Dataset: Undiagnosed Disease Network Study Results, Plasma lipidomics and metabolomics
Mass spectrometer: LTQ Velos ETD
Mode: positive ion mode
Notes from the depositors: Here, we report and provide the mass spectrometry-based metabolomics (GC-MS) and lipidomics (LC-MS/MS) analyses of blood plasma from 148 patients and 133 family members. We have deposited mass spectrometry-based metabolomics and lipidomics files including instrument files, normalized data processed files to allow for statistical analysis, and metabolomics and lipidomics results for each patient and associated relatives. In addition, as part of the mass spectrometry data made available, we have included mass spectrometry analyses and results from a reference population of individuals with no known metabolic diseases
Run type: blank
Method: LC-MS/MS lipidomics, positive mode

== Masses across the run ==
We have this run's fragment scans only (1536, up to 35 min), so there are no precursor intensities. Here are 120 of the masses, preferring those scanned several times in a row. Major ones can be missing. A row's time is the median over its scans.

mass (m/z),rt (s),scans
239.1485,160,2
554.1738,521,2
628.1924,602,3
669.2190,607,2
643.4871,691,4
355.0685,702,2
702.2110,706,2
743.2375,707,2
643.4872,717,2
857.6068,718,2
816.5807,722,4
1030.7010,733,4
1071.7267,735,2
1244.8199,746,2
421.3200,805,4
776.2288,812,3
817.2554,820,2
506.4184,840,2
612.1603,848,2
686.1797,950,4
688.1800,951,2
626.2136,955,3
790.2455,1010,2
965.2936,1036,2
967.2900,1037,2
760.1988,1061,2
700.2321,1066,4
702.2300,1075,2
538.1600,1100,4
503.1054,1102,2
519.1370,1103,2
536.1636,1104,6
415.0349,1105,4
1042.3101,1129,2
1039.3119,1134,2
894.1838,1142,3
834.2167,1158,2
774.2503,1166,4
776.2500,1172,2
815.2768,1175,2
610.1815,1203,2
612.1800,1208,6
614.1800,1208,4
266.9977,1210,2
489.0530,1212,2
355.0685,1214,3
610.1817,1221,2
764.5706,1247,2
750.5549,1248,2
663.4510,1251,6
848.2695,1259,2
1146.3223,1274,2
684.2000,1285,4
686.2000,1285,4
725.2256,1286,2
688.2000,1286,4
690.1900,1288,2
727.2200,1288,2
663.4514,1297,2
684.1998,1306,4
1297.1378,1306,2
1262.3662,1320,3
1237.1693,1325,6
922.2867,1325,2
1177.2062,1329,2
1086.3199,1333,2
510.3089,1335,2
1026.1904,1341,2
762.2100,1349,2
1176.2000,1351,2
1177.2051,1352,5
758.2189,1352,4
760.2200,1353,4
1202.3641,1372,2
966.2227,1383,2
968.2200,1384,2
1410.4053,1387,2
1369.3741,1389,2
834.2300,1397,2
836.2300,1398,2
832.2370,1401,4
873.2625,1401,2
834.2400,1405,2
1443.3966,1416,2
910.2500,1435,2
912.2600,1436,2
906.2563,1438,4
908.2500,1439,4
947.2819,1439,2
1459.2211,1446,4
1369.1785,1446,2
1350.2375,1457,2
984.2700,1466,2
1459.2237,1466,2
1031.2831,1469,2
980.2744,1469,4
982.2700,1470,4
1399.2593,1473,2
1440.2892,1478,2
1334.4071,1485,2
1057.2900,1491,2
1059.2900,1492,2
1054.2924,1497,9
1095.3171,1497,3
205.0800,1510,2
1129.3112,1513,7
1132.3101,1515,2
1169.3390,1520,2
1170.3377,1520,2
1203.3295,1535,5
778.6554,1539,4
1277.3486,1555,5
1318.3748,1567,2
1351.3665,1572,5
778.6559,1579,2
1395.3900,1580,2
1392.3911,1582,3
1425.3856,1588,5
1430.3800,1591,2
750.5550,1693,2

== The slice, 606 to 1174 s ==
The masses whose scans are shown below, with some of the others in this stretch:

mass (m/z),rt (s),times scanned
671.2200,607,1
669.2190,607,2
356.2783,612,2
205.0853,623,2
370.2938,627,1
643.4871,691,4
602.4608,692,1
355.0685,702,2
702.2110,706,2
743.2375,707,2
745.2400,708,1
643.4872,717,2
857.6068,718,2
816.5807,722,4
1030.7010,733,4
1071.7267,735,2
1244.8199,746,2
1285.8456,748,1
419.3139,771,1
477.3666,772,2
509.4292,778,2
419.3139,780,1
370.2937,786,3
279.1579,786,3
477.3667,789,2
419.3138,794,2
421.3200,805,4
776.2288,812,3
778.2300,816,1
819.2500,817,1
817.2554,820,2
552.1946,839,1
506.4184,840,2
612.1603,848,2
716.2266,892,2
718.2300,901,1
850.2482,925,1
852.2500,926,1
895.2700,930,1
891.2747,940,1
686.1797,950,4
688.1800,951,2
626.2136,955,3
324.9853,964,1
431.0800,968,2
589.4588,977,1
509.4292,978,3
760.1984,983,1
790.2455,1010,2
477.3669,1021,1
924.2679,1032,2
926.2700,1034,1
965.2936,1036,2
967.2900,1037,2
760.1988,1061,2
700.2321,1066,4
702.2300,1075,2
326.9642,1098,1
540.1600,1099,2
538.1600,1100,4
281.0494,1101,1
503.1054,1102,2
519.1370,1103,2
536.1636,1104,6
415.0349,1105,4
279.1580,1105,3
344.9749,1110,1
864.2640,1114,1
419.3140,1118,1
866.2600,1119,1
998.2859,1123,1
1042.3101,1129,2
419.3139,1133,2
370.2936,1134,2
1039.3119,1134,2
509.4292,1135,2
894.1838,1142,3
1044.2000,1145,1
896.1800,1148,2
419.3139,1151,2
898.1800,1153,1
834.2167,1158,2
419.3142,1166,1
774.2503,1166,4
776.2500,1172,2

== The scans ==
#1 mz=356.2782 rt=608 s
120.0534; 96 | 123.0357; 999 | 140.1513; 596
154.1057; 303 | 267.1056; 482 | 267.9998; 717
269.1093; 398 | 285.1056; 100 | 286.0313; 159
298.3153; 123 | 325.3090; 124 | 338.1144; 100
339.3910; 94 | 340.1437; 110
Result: Tentative composition C20H38NO4+. A better scan would help confirm this. Much of the strong signal is not assigned to this ion.

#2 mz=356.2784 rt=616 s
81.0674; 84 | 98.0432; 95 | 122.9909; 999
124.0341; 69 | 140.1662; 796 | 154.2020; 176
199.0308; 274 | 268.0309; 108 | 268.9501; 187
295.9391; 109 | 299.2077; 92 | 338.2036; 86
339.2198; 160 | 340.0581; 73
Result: Tentative composition C20H38NO4+. A better scan would help confirm this. Much of the strong signal is not assigned to this ion.

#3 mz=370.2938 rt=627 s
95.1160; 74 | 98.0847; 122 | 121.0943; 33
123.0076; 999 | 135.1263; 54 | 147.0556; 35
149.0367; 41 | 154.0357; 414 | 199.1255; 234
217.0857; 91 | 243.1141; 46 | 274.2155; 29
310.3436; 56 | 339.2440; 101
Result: Tentative composition C21H40NO4+. A better scan would help confirm this. Confidence 0.73.

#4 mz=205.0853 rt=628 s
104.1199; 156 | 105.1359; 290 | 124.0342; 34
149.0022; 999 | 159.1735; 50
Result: Tentative composition C12H13O3+. A better scan would help confirm this. Much of the strong signal is not assigned to this ion.

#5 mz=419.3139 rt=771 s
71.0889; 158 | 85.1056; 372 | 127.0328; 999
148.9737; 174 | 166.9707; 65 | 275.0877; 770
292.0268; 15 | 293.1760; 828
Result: Tentative composition C26H43O4+. A better scan would help confirm this. Much of the strong signal is not assigned to this ion.

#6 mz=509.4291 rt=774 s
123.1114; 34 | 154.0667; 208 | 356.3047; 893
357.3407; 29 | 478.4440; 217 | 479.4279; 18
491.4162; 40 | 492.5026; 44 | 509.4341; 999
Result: Candidate ion formulas, none certain: C30H57N2O4+ 0.42. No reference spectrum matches.

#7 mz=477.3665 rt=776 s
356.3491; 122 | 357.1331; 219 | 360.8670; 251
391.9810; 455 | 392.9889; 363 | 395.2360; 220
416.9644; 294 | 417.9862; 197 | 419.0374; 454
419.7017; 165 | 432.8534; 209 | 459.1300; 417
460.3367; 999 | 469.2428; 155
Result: Tentative composition C28H49N2O4+. A better scan would help confirm this. Much of the strong signal is not assigned to this ion.

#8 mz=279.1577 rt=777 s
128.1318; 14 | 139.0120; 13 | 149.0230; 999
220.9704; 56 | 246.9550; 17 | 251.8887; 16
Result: Ion C16H23O4+, likely [M+H]+ of C16H22O4; structure open. Confidence 0.85.
Fragment ions: m/z 149.0230 C8H5O3+ (C8H18O lost)

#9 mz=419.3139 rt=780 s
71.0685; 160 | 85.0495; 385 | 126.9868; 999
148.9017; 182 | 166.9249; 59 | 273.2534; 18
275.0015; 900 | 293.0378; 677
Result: Tentative composition C26H43O4+. A better scan would help confirm this. Much of the strong signal is not assigned to this ion.

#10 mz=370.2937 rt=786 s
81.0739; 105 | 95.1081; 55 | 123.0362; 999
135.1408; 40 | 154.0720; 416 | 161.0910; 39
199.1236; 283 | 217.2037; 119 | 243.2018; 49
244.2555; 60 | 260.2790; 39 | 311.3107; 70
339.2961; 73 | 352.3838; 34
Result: Tentative composition C21H40NO4+. A better scan would help confirm this. Much of the strong signal is not assigned to this ion.

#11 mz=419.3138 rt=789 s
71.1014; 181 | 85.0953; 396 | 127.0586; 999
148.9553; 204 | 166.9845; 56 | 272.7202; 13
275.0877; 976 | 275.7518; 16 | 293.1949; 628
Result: Tentative composition C26H43O4+. A better scan would help confirm this. Much of the strong signal is not assigned to this ion.

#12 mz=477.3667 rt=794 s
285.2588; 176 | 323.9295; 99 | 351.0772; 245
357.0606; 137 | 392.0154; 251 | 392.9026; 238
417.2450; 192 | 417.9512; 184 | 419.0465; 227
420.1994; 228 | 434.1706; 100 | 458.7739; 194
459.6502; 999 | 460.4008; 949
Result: Tentative composition C28H49N2O4+. A better scan would help confirm this. Much of the strong signal is not assigned to this ion.

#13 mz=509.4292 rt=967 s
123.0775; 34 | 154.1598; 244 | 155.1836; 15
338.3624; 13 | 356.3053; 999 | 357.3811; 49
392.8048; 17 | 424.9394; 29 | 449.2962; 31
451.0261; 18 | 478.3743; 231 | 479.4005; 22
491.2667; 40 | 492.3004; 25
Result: Low-mass fragments fit 154.1598 C10H20N+. Candidate ion formulas, none certain: C30H57N2O4+ 0.37. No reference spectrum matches.

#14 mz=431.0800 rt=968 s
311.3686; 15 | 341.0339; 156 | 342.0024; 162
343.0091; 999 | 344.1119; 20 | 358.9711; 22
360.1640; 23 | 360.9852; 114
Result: Candidate ion formulas, none certain: C17H19O13+ 0.45. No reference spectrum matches.

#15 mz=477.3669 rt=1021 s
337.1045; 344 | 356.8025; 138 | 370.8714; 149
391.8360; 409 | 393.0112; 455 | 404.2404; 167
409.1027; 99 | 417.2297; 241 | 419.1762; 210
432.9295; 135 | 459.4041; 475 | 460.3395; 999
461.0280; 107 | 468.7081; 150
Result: Tentative composition C28H49N2O4+. Much of the strong signal is not assigned to this ion.

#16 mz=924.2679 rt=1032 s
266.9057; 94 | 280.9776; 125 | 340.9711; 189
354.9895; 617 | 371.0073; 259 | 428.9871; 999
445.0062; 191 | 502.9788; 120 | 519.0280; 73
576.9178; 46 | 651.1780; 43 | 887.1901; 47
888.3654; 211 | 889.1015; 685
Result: Reads as siloxane background ion. A better scan would help confirm this. Confidence 0.93.

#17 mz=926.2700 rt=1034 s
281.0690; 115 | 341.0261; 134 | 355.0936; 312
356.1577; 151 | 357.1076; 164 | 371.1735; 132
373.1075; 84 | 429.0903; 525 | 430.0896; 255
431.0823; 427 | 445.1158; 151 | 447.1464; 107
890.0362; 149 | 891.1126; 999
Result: Reads as siloxane background ion. A better scan would help confirm this. Confidence 0.93.

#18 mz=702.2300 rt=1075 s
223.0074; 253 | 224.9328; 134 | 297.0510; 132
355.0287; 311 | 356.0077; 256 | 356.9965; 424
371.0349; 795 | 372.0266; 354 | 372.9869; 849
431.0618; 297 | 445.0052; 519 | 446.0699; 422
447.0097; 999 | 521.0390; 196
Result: Reads as siloxane background ion. A better scan would help confirm this. Confidence 0.93.

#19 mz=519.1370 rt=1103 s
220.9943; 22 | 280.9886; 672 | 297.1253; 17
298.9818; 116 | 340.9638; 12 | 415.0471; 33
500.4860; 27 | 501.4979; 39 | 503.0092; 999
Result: Reads as siloxane background ion. A better scan would help confirm this. Confidence 0.93.

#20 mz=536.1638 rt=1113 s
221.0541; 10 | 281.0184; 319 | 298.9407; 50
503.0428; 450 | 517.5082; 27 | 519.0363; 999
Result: Reads as siloxane background ion. A better scan would help confirm this. Confidence 0.93.

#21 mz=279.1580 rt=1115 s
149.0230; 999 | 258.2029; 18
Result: Ion C16H23O4+, likely [M+H]+ of C16H22O4; structure open. A better scan would help confirm this. Confidence 0.72.
Structure candidates for C16H22O4 [M+H]+, most likely first: Dibutyl phthalate, CCCCOC(=O)c1ccccc1C(=O)OCCCC (0.25) | Diisobutyl phthalate, CC(C)COC(=O)c1ccccc1C(=O)OCC(C)C (0.06) | Octyl hydrogen phthalate, CCCCCCCCOC(=O)c1ccccc1C(=O)O (0.05) | other (0.64)
Fragment ions: m/z 149.0230 C8H5O3+ (C8H18O lost)

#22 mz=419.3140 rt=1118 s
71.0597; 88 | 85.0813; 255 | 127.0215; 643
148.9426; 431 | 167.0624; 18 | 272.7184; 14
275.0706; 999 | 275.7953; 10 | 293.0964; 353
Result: Tentative composition C26H43O4+. A better scan would help confirm this. Much of the strong signal is not assigned to this ion.

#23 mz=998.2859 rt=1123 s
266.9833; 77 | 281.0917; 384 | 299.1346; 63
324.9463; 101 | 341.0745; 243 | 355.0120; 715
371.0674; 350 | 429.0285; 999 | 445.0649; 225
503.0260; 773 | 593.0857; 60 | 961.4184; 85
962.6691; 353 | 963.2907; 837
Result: Reads as siloxane background ion. A better scan would help confirm this. Confidence 0.93.

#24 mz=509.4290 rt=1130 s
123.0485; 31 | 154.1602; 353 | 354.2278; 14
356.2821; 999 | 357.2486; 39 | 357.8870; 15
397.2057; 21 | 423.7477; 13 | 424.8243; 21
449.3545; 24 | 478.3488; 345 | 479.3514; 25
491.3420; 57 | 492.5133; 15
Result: Tentatively Bis(1,2,2,6,6-pentamethyl-4-piperidyl) sebacate, CN1C(C)(C)CC(OC(=O)CCCCCCCCC(=O)OC2CC(C)(C)N(C)C(C)(C)C2)CC1(C)C (C30H56N2O4, [M+H]+). Confidence 0.56.
Structure candidates for C30H56N2O4 [M+H]+, most likely first: Bis(1,2,2,6,6-pentamethyl-4-piperidyl) sebacate, CN1C(C)(C)CC(OC(=O)CCCCCCCCC(=O)OC2CC(C)(C)N(C)C(C)(C)C2)CC1(C)C (0.56) | CN1CCC(OC(=O)C(CCCCCCCC(=O)O)C2CCN(C)C(C)(C)C2(C)C)C(C)(C)C1(C)C (0.05) | bis(1,2,2,5,5-pentamethylpiperidin-4-yl) decanedioate, CN1CC(C)(C)C(OC(=O)CCCCCCCCC(=O)OC2CC(C)(C)N(C)CC2(C)C)CC1(C)C (0.04) | other (0.35)
Fragment ions: m/z 356.2821 C20H38NO4+ (C10H19N lost)

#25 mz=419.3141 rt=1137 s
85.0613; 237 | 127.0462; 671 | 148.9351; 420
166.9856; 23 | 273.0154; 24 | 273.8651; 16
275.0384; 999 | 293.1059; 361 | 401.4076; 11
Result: Tentative composition C26H43O4+. A better scan would help confirm this. Much of the strong signal is not assigned to this ion.

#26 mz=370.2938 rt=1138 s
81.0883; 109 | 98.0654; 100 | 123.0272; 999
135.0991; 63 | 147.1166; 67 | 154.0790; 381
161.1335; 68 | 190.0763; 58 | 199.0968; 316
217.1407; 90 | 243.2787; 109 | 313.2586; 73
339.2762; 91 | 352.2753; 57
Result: Low-mass fragments fit 161.1335 C12H17+, 147.1166 C11H15+. No confident formula. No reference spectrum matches.

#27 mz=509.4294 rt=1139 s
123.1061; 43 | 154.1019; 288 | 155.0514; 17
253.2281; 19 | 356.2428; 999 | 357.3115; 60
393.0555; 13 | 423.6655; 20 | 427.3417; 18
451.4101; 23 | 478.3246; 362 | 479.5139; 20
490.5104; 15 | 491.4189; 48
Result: Tentative composition C30H57N2O4+. A better scan would help confirm this. Much of the strong signal is not assigned to this ion.

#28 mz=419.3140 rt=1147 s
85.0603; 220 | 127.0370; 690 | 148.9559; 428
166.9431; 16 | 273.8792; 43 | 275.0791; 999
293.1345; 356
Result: Tentative composition C26H43O4+. A better scan would help confirm this. Much of the strong signal is not assigned to this ion.

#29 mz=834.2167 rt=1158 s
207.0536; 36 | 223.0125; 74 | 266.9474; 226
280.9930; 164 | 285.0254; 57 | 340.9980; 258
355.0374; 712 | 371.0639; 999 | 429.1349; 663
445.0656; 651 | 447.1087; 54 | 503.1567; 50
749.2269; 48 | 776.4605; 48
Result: Reads as siloxane background ion. A better scan would help confirm this. Confidence 0.93.

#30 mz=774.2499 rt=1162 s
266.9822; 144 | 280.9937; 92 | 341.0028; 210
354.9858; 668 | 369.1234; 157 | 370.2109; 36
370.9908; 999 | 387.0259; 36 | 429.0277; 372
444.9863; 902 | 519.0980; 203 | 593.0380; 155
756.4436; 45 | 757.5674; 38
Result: Reads as siloxane background ion. A better scan would help confirm this. Confidence 0.93.

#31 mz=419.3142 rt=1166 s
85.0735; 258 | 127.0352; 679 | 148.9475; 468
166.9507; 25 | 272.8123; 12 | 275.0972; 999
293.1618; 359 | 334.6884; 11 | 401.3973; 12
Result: Tentative composition C26H43O4+. A better scan would help confirm this. Much of the strong signal is not assigned to this ion.

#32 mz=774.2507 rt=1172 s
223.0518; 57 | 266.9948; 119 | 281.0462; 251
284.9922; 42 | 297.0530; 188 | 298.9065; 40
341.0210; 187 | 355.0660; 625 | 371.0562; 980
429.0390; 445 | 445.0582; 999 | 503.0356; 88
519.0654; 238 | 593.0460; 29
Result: Reads as siloxane background ion. A better scan would help confirm this. Confidence 0.93.

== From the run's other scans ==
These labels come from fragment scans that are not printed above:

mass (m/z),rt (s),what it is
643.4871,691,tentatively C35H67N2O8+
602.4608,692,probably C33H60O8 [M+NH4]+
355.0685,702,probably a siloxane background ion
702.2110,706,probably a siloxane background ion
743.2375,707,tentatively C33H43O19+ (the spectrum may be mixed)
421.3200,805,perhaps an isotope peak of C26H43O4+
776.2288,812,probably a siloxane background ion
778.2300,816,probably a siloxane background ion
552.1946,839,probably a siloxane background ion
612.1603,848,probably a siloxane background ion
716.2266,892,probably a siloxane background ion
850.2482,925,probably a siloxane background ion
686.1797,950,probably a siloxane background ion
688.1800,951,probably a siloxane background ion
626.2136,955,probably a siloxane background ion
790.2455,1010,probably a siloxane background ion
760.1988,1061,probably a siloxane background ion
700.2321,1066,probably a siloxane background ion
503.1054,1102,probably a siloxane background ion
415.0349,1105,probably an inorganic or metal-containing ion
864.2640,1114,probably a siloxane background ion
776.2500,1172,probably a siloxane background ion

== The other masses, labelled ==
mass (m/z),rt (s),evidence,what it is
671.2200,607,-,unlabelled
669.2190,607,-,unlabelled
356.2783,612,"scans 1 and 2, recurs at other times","tentatively C20H38NO4+ (the spectrum may be mixed) (perhaps background, or a peak's tail)"
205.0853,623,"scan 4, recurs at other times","tentatively C12H13O3+ (the spectrum may be mixed) (perhaps background, or a peak's tail)"
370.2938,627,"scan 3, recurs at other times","tentatively C21H40NO4+ (perhaps background, or a peak's tail)"
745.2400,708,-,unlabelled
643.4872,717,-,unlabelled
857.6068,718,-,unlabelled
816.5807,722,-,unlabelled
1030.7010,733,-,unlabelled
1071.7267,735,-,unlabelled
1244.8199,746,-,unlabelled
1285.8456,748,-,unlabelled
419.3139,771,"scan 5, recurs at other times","tentatively C26H43O4+ (the spectrum may be mixed) (perhaps background, or a peak's tail)"
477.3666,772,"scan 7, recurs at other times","tentatively C28H49N2O4+ (the spectrum may be mixed) (perhaps background, or a peak's tail)"
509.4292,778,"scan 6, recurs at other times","unlabelled (perhaps background, or a peak's tail)"
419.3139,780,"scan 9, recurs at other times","tentatively C26H43O4+ (the spectrum may be mixed) (perhaps background, or a peak's tail)"
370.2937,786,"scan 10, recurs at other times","tentatively C21H40NO4+ (the spectrum may be mixed) (perhaps background, or a peak's tail)"
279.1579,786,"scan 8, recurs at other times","probably C16H22O4 [M+H]+ (perhaps background, or a peak's tail)"
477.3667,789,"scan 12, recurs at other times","tentatively C28H49N2O4+ (the spectrum may be mixed) (perhaps background, or a peak's tail)"
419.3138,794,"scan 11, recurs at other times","tentatively C26H43O4+ (the spectrum may be mixed) (perhaps background, or a peak's tail)"
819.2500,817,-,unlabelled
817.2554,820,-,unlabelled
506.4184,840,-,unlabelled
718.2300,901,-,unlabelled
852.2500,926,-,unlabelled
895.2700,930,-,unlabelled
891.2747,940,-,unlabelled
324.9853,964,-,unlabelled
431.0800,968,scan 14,unlabelled
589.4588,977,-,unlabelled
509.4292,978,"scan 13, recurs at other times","unlabelled (perhaps background, or a peak's tail)"
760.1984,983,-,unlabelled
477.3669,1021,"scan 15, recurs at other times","tentatively C28H49N2O4+ (the spectrum may be mixed) (perhaps background, or a peak's tail)"
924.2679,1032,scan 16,probably a siloxane background ion
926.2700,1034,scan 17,probably a siloxane background ion
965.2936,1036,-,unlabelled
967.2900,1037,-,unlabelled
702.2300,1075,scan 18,probably a siloxane background ion
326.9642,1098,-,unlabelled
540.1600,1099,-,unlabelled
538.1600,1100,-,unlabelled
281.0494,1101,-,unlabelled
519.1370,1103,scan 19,probably a siloxane background ion
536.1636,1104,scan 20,probably a siloxane background ion
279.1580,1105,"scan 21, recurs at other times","probably C16H22O4 [M+H]+ (perhaps background, or a peak's tail)"
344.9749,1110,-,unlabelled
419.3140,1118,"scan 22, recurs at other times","tentatively C26H43O4+ (the spectrum may be mixed) (perhaps background, or a peak's tail)"
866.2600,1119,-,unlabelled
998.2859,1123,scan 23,probably a siloxane background ion
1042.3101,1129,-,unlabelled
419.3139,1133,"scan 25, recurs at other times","tentatively C26H43O4+ (the spectrum may be mixed) (perhaps background, or a peak's tail)"
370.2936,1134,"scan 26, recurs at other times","unlabelled (perhaps background, or a peak's tail)"
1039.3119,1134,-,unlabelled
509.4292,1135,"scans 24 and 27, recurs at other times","tentatively Bis(1,2,2,6,6-pentamethyl-4-piperidyl) sebacate, C30H56N2O4 [M+H]+, usually a lab contaminant (perhaps background, or a peak's tail)"
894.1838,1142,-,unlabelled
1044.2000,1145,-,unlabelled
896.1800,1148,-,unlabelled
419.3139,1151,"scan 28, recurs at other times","tentatively C26H43O4+ (the spectrum may be mixed) (perhaps background, or a peak's tail)"
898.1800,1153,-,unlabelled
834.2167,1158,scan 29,probably a siloxane background ion
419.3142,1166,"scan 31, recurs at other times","tentatively C26H43O4+ (the spectrum may be mixed) (perhaps background, or a peak's tail)"
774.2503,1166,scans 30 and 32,probably a siloxane background ion